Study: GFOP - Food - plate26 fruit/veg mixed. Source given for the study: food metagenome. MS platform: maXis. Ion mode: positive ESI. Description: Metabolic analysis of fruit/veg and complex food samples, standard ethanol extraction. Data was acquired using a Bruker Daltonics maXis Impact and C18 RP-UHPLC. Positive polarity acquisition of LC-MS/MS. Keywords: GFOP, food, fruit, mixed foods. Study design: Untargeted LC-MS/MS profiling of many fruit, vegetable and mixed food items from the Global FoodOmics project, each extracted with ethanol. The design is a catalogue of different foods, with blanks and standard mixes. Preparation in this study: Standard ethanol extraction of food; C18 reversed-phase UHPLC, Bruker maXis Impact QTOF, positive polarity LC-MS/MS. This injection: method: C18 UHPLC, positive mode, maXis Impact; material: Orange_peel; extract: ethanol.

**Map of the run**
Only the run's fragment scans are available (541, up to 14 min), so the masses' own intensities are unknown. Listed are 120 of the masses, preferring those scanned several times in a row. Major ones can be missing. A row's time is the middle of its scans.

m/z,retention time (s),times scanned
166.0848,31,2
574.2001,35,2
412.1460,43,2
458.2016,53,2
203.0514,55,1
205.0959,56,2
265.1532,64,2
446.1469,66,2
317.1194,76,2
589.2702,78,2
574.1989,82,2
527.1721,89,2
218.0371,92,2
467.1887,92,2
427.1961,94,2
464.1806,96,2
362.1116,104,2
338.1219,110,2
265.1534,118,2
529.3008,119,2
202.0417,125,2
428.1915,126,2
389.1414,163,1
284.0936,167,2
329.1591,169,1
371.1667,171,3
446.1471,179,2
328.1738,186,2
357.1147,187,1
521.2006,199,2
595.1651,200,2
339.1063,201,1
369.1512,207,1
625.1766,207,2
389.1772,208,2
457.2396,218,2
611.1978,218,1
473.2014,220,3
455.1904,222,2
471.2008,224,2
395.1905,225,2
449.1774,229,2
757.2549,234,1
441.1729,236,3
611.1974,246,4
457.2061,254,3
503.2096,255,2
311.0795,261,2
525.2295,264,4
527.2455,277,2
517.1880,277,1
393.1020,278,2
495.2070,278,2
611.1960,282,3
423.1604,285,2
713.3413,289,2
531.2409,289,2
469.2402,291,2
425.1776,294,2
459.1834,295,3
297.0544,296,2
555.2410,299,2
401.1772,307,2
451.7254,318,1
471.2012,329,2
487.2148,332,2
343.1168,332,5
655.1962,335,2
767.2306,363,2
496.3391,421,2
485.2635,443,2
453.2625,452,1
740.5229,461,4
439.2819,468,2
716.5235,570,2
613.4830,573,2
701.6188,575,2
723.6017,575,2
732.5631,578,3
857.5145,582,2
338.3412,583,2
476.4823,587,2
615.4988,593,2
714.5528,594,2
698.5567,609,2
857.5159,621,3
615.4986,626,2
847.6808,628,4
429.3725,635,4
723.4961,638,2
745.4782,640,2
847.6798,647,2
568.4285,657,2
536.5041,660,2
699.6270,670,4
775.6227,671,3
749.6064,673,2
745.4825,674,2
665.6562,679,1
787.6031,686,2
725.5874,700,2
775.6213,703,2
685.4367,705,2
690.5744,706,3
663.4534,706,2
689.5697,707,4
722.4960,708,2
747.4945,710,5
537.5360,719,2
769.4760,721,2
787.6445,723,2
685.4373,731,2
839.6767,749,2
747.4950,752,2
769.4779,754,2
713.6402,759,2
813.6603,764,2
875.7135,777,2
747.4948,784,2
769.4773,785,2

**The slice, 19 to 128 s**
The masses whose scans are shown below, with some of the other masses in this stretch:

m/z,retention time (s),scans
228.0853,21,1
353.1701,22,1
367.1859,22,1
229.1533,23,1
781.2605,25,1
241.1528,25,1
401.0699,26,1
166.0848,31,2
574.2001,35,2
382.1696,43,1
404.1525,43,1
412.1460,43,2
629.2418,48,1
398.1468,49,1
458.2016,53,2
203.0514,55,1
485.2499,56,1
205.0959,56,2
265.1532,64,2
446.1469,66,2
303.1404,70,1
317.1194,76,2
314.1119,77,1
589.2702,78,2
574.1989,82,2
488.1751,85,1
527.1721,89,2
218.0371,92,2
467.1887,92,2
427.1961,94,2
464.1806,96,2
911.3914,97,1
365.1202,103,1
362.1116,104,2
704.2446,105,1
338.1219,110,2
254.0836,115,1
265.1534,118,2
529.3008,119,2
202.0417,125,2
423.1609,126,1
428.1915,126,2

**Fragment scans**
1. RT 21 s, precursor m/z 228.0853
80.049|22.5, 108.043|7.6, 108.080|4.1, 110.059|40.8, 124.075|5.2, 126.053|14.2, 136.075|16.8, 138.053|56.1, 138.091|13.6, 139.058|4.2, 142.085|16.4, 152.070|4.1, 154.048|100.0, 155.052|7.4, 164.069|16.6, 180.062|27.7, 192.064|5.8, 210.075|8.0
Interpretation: Ion formula C10H14NO5+; adduct and structure open.
Peak assignments:
m/z 80.049 C5H6N+
m/z 108.043 C6H6NO+
m/z 108.080 C7H10N+
m/z 110.059 C6H8NO+
m/z 124.075 C7H10NO+
m/z 126.053 C6H8NO2+
m/z 136.075 C8H10NO+ (loss of C2H4O4)
m/z 138.053 C7H8NO2+ (loss of C3H6O3)
m/z 138.091 C8H12NO+ (loss of C2H2O4)
m/z 142.085 C7H12NO2+ (loss of C3H2O3)
m/z 152.070 C8H10NO2+ (loss of C2H4O3)
m/z 154.048 C7H8NO3+ (loss of C3H6O2)
m/z 164.069 C9H10NO2+ (loss of CH2O2 + H2O)
m/z 180.062 C9H10NO3+ (loss of CH4O2)
m/z 192.064 C10H10NO3+ (loss of 2 H2O)
m/z 210.075 C10H12NO4+ (loss of H2O)

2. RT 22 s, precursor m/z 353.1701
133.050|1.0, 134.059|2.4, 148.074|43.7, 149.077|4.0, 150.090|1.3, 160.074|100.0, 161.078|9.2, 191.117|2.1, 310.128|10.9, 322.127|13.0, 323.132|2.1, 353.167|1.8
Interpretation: Tentatively CNCCc1c[nH]c2ccc(OC3OC(CO)C(O)C(O)C3O)cc12 or a related isomer (C17H24N2O6, [M+H]+).
Peak assignments:
m/z 148.074 C9H10NO+
m/z 160.074 C10H10NO+
m/z 310.128 C15H20NO6+ (loss of C2H5N)
m/z 322.127 C16H20NO6+ (loss of CH5N)
m/z 353.167 C17H25N2O6+ precursor

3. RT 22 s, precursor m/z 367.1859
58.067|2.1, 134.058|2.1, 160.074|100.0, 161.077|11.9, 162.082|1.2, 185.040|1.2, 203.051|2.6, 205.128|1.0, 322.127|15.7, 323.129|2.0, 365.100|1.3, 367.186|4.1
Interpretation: Tentatively CN(C)CCc1c[nH]c2ccc(OC3OC(CO)C(O)C(O)C3O)cc12 or a related isomer (C18H26N2O6, [M+H]+).
Peak assignments:
m/z 160.074 C10H10NO+
m/z 322.127 C16H20NO6+ (loss of C2H7N)
m/z 367.186 C18H27N2O6+ precursor

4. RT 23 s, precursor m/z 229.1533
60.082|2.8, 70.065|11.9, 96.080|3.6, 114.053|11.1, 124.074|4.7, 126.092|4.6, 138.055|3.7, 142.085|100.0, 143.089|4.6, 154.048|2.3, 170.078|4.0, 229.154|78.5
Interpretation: Tentatively Tmap, CC(C(=O)N1CCCC1C(=O)[O-])[N+](C)(C)C (C11H21N2O3, [M]+).
Peak assignments:
m/z 70.065 C4H8N+
m/z 114.053 C5H8NO2+
m/z 124.074 C7H10NO+
m/z 142.085 C7H12NO2+ (loss of C4H9NO)
m/z 229.154 C11H21N2O3+ precursor
Structure candidates, most likely first:
Tmap, CC(C(=O)N1CCCC1C(=O)[O-])[N+](C)(C)C as [M]+, p=0.67
C[N+](C)(C)CCC(=O)N1CCCC1C(=O)O as [M]+ (in silico), p=0.03
not listed, p=0.30

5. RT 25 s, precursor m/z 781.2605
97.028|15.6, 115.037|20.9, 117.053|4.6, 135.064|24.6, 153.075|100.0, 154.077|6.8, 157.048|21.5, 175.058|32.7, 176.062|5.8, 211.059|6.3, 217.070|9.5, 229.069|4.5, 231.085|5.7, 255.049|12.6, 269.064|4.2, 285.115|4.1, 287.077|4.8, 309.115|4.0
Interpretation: Best ion formula, uncertain: C29H49O24+.
Peak assignments:
m/z 97.028 C5H5O2+
m/z 115.037 C5H7O3+
m/z 117.053 C5H9O3+
m/z 135.064 C5H11O4+
m/z 153.075 C5H13O5+
m/z 157.048 C7H9O4+
m/z 175.058 C7H11O5+
m/z 211.059 C10H11O5+
m/z 217.070 C9H13O6+
m/z 229.069 C10H13O6+
m/z 231.085 C10H15O6+
m/z 255.049 C11H11O7+
m/z 269.064 C12H13O7+
m/z 285.115 C10H21O9+
m/z 287.077 C12H15O8+
m/z 309.115 C12H21O9+

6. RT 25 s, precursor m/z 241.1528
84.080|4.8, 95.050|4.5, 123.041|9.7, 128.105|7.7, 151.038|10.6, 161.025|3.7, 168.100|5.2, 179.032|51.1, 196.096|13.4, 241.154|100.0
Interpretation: Ion formula C12H21N2O3+; adduct and structure open. A better scan would help confirm this.

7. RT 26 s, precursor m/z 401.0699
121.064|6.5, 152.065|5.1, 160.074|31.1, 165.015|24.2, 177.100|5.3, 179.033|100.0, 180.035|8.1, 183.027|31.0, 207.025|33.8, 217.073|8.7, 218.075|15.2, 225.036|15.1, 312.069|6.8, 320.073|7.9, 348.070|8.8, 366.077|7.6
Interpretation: Best ion formula, uncertain: C16H17O12+.
Peak assignments:
m/z 121.064 C8H9O+
m/z 165.015 C8H5O4+
m/z 179.033 C9H7O4+
m/z 183.027 C8H7O5+
m/z 207.025 C10H7O5+
m/z 225.036 C10H9O6+

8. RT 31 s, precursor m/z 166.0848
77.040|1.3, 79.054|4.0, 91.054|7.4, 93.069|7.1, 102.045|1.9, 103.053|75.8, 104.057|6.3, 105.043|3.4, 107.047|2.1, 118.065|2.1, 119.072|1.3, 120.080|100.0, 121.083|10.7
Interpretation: Neutral formula C9H11NO2 ([M+H]+); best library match Phenylalanine, SMILES C(N)(Cc1ccccc1)C(=O)O.
Peak assignments:
m/z 79.054 C6H7+ from *c1ccccc1
m/z 91.054 C7H7+ benzyl/tropylium
m/z 93.069 C7H9+ from *Cc1ccccc1
m/z 103.053 C8H7+ (loss of CH5NO2)
m/z 120.080 C8H10N+ phenylalanine immonium

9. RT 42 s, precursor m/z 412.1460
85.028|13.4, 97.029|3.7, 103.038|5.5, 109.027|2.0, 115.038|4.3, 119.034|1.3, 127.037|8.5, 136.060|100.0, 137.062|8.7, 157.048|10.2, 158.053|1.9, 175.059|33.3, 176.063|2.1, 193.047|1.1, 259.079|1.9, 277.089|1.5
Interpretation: Best ion formula, uncertain: C16H22N5O8+.
Peak assignments:
m/z 85.028 C4H5O2+
m/z 103.038 C4H7O3+
m/z 115.038 C5H7O3+
m/z 127.037 C6H7O3+
m/z 157.048 C7H9O4+

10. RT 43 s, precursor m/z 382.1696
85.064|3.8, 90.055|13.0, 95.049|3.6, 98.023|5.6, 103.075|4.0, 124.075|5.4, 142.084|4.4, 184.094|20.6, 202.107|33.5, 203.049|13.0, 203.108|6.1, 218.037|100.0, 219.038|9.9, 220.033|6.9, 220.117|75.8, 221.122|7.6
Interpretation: Ion formula C15H28NO10+; adduct and structure open.
Peak assignments:
m/z 90.055 C3H8NO2+
m/z 98.023 C4H4NO2+
m/z 103.075 C5H11O2+
m/z 124.075 C7H10NO+
m/z 142.084 C7H12NO2+
m/z 184.094 C9H14NO3+
m/z 202.107 C9H16NO4+
m/z 220.117 C9H18NO5+

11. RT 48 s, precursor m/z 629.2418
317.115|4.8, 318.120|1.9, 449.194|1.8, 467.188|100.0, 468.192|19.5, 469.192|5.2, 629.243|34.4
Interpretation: Likely formula C27H42O15 ([M+Na]+, ion C27H42NaO15+).

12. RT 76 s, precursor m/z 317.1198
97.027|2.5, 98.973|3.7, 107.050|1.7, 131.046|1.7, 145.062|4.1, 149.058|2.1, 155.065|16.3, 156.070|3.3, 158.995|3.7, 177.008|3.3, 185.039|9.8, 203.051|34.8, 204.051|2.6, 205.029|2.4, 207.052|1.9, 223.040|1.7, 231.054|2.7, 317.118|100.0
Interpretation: Likely formula C12H22O8 ([M+Na]+, ion C12H22NaO8+).
Peak assignments:
m/z 107.050 C7H7O+
m/z 149.058 C9H9O2+
m/z 155.065 C6H12NaO3+
m/z 185.039 C6H10NaO5+
m/z 205.029 C5H10NaO7+
m/z 223.040 C5H12NaO8+ (loss of C7H10)
m/z 317.118 C12H22NaO8+ precursor

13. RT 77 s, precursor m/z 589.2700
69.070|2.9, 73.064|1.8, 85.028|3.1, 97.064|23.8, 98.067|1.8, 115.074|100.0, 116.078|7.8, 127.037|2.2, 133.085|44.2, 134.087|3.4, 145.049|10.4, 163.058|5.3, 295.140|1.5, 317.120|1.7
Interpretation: Likely formula C12H22O8 ([2M+H]+, ion C24H45O16+). Another ion of the same compound would help confirm this.
Peak assignments:
m/z 97.064 C6H9O+
m/z 115.074 C6H11O2+
m/z 133.085 C6H13O3+
m/z 145.049 C6H9O4+
m/z 163.058 C6H11O5+

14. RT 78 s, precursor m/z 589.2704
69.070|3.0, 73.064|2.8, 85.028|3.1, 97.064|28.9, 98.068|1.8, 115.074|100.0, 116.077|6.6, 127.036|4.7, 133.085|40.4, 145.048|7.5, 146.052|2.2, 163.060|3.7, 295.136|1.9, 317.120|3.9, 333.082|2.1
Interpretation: Likely formula C12H22O8 ([2M+H]+, ion C24H45O16+). Another ion of the same compound would help confirm this.
Peak assignments:
m/z 97.064 C6H9O+
m/z 115.074 C6H11O2+
m/z 127.036 C6H7O3+
m/z 133.085 C6H13O3+
m/z 145.048 C6H9O4+

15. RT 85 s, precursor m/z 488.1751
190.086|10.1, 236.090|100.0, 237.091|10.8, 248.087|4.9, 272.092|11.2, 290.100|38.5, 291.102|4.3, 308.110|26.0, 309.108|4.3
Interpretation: Likely formula C21H29NO12 ([M+H]+, ion C21H30NO12+).
Peak assignments:
m/z 190.086 C11H12NO2+
m/z 236.090 C12H14NO4+
m/z 290.100 C15H16NO5+
m/z 308.110 C15H18NO6+
m/z 309.108 C19H17O4+

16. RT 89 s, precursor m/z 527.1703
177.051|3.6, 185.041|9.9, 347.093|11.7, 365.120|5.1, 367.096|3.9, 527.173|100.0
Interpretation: Likely formula C22H32O13 ([M+Na]+, ion C22H32NaO13+).

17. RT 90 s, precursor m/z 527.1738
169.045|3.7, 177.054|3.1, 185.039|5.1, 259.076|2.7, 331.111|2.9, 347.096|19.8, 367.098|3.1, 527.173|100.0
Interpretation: Ranked ion formulas (unconfirmed): C19H31N2O15+, score 0.09. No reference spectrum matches.

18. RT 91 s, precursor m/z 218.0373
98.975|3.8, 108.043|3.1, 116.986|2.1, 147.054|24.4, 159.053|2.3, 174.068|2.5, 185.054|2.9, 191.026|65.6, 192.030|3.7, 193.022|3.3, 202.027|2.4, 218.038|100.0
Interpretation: [M+H]+ of 5-Hydroxythiabendazole (C10H7N3OS); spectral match. Oc1ccc2nc(-c3cscn3)[nH]c2c1.
Peak assignments:
m/z 108.043 C6H6NO+
m/z 147.054 C8H7N2O+ (loss of C2HNS)
m/z 159.053 C9H7N2O+ (loss of CHNS)
m/z 191.026 C9H7N2OS+ (loss of HCN)
m/z 218.038 C10H8N3OS+ precursor

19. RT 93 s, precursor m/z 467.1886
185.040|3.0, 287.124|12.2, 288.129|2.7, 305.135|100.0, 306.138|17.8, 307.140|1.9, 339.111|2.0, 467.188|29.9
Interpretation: Likely formula C21H32O10 ([M+Na]+, ion C21H32NaO10+).
Peak assignments:
m/z 287.124 C15H20NaO4+
m/z 467.188 C21H32NaO10+ precursor

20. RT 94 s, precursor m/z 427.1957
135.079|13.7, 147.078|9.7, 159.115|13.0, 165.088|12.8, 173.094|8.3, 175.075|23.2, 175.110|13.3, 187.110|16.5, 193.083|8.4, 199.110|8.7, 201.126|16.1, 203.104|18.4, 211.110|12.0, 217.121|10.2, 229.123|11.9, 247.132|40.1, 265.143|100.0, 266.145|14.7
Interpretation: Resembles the [M+H]+ spectrum of a known compound (CC(C=CC1(O)C2(C)COC1(C)CC(OC1OC(CO)C(O)C(O)C1O)C2)=CC(=O)O, m/z 445.2068); the precursor differs by -H2O. That gives C21H31O9+. The link is tentative.
Peak assignments:
m/z 135.079 C9H11O+
m/z 147.078 C10H11O+
m/z 159.115 C12H15+
m/z 173.094 C12H13O+
m/z 175.075 C11H11O2+
m/z 187.110 C13H15O+
m/z 193.083 C11H13O3+
m/z 199.110 C14H15O+
m/z 201.126 C14H17O+
m/z 211.110 C15H15O+
m/z 217.121 C14H17O2+
m/z 229.123 C15H17O2+
m/z 247.132 C15H19O3+
m/z 265.143 C15H21O4+

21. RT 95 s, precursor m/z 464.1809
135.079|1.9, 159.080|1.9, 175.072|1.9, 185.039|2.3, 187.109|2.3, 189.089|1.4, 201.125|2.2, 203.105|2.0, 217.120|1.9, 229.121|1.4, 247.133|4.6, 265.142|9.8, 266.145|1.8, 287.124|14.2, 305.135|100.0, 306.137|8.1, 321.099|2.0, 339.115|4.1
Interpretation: Ranked ion formulas (unconfirmed): C25H26N3O6+, score 0.23. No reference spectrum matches.

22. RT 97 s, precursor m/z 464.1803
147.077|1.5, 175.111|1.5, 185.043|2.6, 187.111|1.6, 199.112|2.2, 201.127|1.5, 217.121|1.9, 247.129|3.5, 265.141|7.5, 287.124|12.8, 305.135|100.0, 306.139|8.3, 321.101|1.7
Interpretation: Ranked ion formulas (unconfirmed): C25H26N3O6+, score 0.25. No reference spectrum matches.

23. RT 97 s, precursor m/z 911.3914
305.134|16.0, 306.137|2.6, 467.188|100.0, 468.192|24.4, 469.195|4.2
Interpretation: Comes out with scan 19, and together they fit one molecule, C21H32O10, as [M+Na]+ there and [2M+Na]+ here. So this ion is probably C42H64NaO20+.

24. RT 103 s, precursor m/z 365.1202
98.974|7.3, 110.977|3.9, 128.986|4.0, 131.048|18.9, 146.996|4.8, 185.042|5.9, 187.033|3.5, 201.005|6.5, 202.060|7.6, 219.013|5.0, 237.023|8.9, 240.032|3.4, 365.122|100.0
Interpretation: [M+Na]+ of C16H22O8; probably coniferin, COc1cc(C=CCO)ccc1OC1OC(CO)C(O)C(O)C1O or a near isomer.

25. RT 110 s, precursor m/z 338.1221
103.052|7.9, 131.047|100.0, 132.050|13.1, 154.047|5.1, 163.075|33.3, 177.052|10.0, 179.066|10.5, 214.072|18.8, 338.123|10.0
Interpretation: Ion formula C16H20NO7+; adduct and structure open.
Peak assignments:
m/z 103.052 C8H7+
m/z 131.047 C9H7O+
m/z 154.047 C7H8NO3+
m/z 163.075 C10H11O2+
m/z 177.052 C10H9O3+
m/z 338.123 C16H20NO7+ precursor

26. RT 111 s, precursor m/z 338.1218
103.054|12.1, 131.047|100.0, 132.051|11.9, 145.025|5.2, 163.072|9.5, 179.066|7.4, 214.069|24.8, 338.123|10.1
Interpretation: Likely formula C16H19NO7 ([M+H]+, ion C16H20NO7+).
Peak assignments:
m/z 103.054 C8H7+
m/z 131.047 C9H7O+
m/z 163.072 C10H11O2+
m/z 214.069 C9H12NO5+
m/z 338.123 C16H20NO7+ precursor
Structure candidates for C16H19NO7 [M+H]+, most likely first:
COc1cc(C=CCC(=O)NC(CCC(=O)O)C(=O)O)ccc1O (in silico), p=0.14
COc1cc(C=CCNC(CC(=O)O)C(=O)O)ccc1OC(C)=O (in silico), p=0.03
not listed, p=0.83

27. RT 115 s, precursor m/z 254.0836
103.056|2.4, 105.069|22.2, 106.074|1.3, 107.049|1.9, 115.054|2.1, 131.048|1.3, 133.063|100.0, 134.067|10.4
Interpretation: Best ion formula, uncertain: C12H16NO3S+.
Peak assignments:
m/z 105.069 C8H9+
m/z 133.063 C9H9O+

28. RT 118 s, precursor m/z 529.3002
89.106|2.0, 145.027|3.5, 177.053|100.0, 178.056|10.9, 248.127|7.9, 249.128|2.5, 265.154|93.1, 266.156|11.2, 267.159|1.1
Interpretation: Ion formula C28H41N4O6+; adduct and structure open.
Peak assignments:
m/z 177.053 C10H9O3+
m/z 248.127 C14H18NO3+
m/z 265.154 C14H21N2O3+

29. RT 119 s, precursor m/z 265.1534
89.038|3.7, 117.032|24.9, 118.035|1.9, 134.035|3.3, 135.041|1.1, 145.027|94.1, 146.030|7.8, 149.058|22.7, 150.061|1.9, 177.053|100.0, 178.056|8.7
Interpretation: Feruloylputrescine, C14H20N2O3, [M+H]+, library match (level 2). SMILES c1(O)ccc(C=CC(=O)NCCCCN)cc1OC.
Peak assignments:
m/z 89.038 C7H5+
m/z 117.032 C8H5O+
m/z 135.041 C8H7O2+
m/z 145.027 C9H5O2+
m/z 149.058 C9H9O2+ from *C=Cc1ccc(O)c(OC)c1
m/z 177.053 C10H9O3+ feruloyl acylium

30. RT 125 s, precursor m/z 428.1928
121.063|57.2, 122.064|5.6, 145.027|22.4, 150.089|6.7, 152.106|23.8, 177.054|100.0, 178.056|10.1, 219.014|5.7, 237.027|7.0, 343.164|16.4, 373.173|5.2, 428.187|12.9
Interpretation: Formula: undetermined. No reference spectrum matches.

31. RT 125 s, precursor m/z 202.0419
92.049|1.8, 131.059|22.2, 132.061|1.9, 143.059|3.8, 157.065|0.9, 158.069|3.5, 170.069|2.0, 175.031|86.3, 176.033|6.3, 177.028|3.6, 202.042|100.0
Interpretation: [M+H]+ of Thiabendazole (C10H7N3S); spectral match. c1ccc2[nH]c(-c3cscn3)nc2c1.
Peak assignments:
m/z 92.049 C6H6N+
m/z 131.059 C8H7N2+ (loss of C2HNS)
m/z 143.059 C9H7N2+ (loss of CHNS)
m/z 158.069 C9H8N3+ (loss of CS)
m/z 170.069 C10H8N3+ (loss of S)
m/z 175.031 C9H7N2S+ (loss of HCN)
m/z 202.042 C10H8N3S+ precursor

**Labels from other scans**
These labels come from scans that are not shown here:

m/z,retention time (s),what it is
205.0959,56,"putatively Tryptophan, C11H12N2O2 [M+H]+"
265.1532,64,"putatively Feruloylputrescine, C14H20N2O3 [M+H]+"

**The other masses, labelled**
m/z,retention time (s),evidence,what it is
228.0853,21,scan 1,C10H14NO5+
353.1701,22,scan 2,"tentatively CNCCc1c[nH]c2ccc(OC3OC(CO)C(O)C(O)C3O)cc12 or an isomer, C17H24N2O6 [M+H]+"
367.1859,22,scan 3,"tentatively CN(C)CCc1c[nH]c2ccc(OC3OC(CO)C(O)C(O)C3O)cc12 or an isomer, C18H26N2O6 [M+H]+"
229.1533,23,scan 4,"tentatively Tmap, C11H21N2O3 [M]+"
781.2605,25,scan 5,tentatively C29H49O24+
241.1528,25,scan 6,probably C12H21N2O3+
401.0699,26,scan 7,tentatively C16H17O12+
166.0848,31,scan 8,"putatively Phenylalanine, C9H11NO2 [M+H]+"
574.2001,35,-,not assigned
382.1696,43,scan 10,C15H28NO10+
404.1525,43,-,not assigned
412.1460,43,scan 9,tentatively C16H22N5O8+
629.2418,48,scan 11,probably C27H42O15 [M+Na]+
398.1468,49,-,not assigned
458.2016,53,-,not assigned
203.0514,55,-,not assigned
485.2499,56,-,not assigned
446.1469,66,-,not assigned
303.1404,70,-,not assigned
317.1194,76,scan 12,probably C12H22O8 [M+Na]+
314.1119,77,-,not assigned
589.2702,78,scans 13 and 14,probably C12H22O8 [2M+H]+
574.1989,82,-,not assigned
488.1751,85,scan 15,probably C21H29NO12 [M+H]+
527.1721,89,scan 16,probably C22H32O13 [M+Na]+
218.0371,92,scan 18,"putatively 5-Hydroxythiabendazole, C10H7N3OS [M+H]+"
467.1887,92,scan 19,probably C21H32O10 [M+Na]+
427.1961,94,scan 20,C21H31O9+
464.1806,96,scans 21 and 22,not assigned
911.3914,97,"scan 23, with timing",probably [2M+Na]+ of the molecule that gives 467.1887 (C21H32O10)
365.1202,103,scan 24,"likely coniferin or an isomer, C16H22O8 [M+Na]+"
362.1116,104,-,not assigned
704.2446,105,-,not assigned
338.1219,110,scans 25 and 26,probably C16H19NO7 [M+H]+
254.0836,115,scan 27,tentatively C12H16NO3S+
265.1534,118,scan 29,"putatively Feruloylputrescine, C14H20N2O3 [M+H]+"
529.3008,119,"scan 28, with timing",probably [2M+H]+ of the molecule that gives 265.1534 (putatively Feruloylputrescine)
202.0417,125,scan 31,"putatively Thiabendazole, C10H7N3S [M+H]+"
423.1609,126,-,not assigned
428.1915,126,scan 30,not assigned

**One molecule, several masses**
- At 92 s, 2 masses probably come from one molecule, C21H32O10: 467.1887 [M+Na]+ and 911.3914 [2M+Na]+.
- At 118 s, 2 masses probably come from one molecule, putatively Feruloylputrescine (C14H20N2O3): 265.1534 [M+H]+ and 529.3008 [2M+H]+.